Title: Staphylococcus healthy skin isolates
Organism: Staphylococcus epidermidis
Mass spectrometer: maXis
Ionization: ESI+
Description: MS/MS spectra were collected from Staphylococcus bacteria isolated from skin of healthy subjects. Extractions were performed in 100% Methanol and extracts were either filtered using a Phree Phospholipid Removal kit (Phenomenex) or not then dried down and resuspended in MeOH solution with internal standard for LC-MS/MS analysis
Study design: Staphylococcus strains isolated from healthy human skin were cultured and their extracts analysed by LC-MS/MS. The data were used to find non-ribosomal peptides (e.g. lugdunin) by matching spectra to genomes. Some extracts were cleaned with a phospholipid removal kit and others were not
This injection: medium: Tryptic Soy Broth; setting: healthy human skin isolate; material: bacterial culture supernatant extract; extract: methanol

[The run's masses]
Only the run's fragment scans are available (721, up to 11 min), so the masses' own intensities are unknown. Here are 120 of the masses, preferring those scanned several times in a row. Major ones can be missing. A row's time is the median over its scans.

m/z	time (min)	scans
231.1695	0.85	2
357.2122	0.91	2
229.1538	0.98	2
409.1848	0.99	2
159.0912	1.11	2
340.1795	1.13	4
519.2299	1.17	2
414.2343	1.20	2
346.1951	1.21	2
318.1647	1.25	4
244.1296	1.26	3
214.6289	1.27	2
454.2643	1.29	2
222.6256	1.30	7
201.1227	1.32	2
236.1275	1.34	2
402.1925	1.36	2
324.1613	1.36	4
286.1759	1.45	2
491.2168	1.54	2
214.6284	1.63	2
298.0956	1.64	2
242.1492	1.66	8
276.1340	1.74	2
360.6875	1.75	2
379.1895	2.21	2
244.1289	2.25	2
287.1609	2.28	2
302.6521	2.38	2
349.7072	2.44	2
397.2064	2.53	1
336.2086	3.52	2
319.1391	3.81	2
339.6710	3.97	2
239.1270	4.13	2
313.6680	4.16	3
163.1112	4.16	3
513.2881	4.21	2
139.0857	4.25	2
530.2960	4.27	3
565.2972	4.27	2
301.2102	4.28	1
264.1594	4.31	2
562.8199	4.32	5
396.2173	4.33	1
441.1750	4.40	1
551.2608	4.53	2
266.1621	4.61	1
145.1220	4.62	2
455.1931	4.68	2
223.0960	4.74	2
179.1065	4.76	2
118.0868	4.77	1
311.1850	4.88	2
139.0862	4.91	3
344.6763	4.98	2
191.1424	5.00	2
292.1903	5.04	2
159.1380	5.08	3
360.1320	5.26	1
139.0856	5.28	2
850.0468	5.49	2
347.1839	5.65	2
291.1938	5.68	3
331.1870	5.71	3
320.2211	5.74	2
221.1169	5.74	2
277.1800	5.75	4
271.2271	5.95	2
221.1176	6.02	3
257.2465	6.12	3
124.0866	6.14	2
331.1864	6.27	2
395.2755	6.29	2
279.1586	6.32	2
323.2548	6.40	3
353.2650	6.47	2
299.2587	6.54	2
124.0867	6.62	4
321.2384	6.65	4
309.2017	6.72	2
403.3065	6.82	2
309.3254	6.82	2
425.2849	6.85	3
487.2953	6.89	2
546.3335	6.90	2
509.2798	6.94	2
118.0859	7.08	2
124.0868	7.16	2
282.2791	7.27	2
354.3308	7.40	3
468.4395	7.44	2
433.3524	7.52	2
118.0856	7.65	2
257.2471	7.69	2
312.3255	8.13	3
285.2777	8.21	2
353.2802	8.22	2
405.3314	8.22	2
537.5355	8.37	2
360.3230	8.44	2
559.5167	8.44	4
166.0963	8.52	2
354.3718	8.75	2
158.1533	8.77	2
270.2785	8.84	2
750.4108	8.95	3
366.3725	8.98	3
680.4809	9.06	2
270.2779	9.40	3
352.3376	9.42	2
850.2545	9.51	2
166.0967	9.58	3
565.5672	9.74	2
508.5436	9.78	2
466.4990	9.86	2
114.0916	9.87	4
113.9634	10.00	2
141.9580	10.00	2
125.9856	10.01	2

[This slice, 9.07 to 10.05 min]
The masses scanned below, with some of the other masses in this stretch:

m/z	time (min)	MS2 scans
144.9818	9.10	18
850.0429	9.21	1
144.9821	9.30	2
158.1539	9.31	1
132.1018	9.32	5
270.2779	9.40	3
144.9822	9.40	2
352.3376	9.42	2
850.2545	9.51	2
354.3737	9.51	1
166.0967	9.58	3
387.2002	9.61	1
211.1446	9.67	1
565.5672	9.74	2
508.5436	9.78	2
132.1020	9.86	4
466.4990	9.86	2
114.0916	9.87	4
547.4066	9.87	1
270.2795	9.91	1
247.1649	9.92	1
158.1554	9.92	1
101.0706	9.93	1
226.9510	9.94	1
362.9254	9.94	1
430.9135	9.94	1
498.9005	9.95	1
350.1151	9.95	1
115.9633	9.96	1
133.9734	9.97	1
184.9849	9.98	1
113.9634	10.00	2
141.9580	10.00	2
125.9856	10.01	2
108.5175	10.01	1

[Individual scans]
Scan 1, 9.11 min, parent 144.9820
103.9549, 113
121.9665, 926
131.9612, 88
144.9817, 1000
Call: Ion formula C5H2N2NaS+; adduct and structure open. This scan alone may not settle the call. Much of the strong signal is not assigned to this ion.

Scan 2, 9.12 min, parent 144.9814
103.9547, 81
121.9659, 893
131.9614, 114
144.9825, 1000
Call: Likely inorganic or metal-containing ion. (p = 0.80)

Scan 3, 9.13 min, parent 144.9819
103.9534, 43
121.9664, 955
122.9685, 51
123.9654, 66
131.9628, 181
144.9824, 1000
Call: Likely inorganic or metal-containing ion. (p = 0.80)

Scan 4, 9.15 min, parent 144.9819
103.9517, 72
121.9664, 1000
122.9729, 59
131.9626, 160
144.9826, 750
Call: Likely inorganic or metal-containing ion. (p = 0.80)

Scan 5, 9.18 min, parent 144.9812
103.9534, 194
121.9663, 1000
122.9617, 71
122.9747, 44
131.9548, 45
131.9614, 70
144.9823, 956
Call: Likely inorganic or metal-containing ion. (p = 0.80)

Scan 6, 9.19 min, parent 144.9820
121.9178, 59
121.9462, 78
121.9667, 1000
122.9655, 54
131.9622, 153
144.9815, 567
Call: Likely chromium adduct ion: CrC2H7NO3+. (p = 0.86)

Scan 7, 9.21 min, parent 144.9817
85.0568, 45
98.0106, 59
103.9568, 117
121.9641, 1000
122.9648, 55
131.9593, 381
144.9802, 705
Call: Likely inorganic or metal-containing ion. (p = 0.80)

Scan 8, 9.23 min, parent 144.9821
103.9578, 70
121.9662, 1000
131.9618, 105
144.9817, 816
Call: Tentative composition C5H2N2NaS+. This scan alone may not settle the call. Much of the strong signal is not assigned to this ion.

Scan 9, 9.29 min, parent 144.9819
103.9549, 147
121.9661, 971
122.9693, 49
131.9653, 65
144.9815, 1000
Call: Likely inorganic or metal-containing ion. (p = 0.80)

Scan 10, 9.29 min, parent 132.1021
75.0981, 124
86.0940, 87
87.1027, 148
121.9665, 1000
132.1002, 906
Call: Tentative composition C6H14NO2+.

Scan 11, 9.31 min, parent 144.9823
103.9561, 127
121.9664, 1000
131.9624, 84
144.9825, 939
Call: Ion formula C5H2N2NaS+; adduct and structure open. This scan alone may not settle the call. Much of the strong signal is not assigned to this ion.

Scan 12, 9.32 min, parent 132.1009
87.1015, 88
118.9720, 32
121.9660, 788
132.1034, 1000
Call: Tentative composition C6H14NO2+.

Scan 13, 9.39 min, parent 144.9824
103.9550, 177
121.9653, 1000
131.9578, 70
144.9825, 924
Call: Tentative composition C5H2N2NaS+. This scan alone may not settle the call. Much of the strong signal is not assigned to this ion.

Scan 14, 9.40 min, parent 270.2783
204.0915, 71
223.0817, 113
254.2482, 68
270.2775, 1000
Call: Tentative composition C17H36NO+.

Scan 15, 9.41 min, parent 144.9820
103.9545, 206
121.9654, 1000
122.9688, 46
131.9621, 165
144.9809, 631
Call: Likely inorganic or metal-containing ion. (p = 0.80)

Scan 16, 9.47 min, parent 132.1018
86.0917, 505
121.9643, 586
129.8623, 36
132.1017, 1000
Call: Ion formula C6H14NO2+; adduct and structure open. Much of the strong signal is not assigned to this ion.

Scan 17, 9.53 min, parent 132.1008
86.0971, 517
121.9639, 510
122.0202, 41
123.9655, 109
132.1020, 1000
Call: Ion formula C6H14NO2+; adduct and structure open. This scan alone may not settle the call.

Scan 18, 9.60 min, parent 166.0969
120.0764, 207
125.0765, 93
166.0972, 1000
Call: Ion formula C8H12N3O+; adduct and structure open. This scan alone may not settle the call.

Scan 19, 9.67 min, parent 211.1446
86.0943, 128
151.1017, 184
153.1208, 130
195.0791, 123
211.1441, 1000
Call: Tentative composition C11H19N2O2+. This scan alone may not settle the call.

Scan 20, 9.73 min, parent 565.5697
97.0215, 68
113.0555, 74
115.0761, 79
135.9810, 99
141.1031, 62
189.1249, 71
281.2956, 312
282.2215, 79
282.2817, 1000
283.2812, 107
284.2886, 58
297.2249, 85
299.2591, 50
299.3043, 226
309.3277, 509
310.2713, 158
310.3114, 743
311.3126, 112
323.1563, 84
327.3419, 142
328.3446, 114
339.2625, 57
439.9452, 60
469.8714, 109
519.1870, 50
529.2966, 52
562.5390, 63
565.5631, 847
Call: Likely N-[2-(hexadecanoylamino)ethyl]octadecanamide, CCCCCCCCCCCCCCCCCC(=O)NCCNC(=O)CCCCCCCCCCCCCCC or a close isomer (C36H72N2O2, [M+H]+). (p = 0.71).
Fragment ions:
- 115.0761 = C6H11O2+
- 141.1031 = C7H13N2O+
- 189.1249 = C13H17O+
- 281.2956 = C18H37N2+
- 282.2817 = C18H36NO+
- 299.3043 = C18H39N2O+
- 309.3277 = C20H41N2+
- 310.2713 = C19H36NO2+
- 310.3114 = C20H40NO+
- 565.5631 = C36H73N2O2+ (precursor)

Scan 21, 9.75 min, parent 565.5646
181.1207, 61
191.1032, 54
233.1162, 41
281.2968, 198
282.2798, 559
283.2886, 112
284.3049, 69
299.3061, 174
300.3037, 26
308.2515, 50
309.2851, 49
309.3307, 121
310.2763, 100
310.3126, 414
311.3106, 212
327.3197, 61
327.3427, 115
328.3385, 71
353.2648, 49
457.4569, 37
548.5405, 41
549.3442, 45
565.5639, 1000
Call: Likely N-[2-(hexadecanoylamino)ethyl]octadecanamide, CCCCCCCCCCCCCCCCCC(=O)NCCNC(=O)CCCCCCCCCCCCCCC or a close isomer (C36H72N2O2, [M+H]+). (p = 0.75). Likely class: Fatty Acyls.
Fragment ions:
- 181.1207 = C11H17O2+
- 281.2968 = C18H37N2+
- 282.2798 = C18H36NO+
- 299.3061 = C18H39N2O+
- 310.2763 = C19H36NO2+
- 310.3126 = C20H40NO+
- 548.5405 = C36H70NO2+ loss of NH3
- 565.5639 = C36H73N2O2+ (precursor)

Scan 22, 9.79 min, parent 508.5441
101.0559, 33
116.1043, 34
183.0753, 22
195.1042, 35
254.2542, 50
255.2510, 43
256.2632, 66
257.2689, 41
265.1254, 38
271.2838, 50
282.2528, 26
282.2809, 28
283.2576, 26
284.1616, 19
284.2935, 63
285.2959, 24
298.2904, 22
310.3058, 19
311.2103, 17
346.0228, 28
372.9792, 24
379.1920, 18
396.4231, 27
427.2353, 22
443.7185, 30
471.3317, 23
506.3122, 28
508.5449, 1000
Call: Tentative composition C34H70NO+.

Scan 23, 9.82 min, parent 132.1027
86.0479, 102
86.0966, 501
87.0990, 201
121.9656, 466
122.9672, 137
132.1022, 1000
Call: Likely formula C6H13NO2 ([M+H]+, ion C6H14NO2+).

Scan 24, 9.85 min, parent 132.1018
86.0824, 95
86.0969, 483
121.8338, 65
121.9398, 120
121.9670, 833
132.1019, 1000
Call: Likely formula C6H13NO2 ([M+H]+, ion C6H14NO2+).

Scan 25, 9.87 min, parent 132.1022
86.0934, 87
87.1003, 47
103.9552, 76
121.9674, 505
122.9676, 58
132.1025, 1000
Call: Ion formula C6H14NO2+; adduct and structure open. This scan alone may not settle the call.

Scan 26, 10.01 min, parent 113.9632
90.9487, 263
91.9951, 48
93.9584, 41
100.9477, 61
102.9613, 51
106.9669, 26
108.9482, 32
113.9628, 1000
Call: Likely iron adduct ion: FeC2H4NO+. This scan alone may not settle the call. (p = 0.94)

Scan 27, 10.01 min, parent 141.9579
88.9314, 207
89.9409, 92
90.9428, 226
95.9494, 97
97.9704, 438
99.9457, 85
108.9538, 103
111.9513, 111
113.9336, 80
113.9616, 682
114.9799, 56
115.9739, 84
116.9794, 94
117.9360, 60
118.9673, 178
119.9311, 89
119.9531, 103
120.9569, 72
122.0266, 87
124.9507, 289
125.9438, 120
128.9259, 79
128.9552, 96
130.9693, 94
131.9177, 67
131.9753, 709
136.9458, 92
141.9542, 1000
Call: Likely inorganic or metal-containing ion. This scan alone may not settle the call. (p = 0.78)

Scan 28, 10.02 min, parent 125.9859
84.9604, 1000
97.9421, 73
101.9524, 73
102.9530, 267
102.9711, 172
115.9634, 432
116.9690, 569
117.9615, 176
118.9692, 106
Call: Likely inorganic or metal-containing ion. (p = 0.80)

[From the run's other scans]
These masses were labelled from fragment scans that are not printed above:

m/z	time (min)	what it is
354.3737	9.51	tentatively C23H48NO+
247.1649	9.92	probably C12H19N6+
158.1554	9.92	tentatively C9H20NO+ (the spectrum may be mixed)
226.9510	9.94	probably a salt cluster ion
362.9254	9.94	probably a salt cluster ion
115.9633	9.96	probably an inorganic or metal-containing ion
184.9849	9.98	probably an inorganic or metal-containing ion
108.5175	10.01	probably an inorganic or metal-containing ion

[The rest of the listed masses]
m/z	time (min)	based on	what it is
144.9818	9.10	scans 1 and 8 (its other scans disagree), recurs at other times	probably C5H2N2NaS+ (the spectrum may be mixed) (perhaps background, or a peak's tail)
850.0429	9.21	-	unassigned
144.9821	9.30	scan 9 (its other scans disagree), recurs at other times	probably an inorganic or metal-containing ion (perhaps background, or a peak's tail)
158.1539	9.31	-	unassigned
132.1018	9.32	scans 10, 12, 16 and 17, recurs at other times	tentatively C6H14NO2+ (perhaps background, or a peak's tail)
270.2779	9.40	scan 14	tentatively C17H36NO+
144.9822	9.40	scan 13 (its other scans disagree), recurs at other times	tentatively C5H2N2NaS+ (the spectrum may be mixed) (perhaps background, or a peak's tail)
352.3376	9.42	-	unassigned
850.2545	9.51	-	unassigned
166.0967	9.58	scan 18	probably C8H12N3O+
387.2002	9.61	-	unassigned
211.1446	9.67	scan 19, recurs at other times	tentatively C11H19N2O2+ (perhaps background, or a peak's tail)
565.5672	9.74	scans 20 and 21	likely N-[2-(hexadecanoylamino)ethyl]octadecanamide or an isomer, C36H72N2O2 [M+H]+, usually a lab contaminant
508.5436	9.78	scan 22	tentatively C34H70NO+
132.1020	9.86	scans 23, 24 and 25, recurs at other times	probably C6H13NO2 [M+H]+ (perhaps background, or a peak's tail)
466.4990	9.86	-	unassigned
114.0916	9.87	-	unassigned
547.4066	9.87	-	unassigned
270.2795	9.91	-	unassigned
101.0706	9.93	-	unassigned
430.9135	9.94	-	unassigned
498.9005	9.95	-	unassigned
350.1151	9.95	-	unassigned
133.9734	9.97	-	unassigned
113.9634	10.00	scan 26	probably an iron adduct ion
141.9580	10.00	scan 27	probably an inorganic or metal-containing ion
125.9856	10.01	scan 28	probably an inorganic or metal-containing ion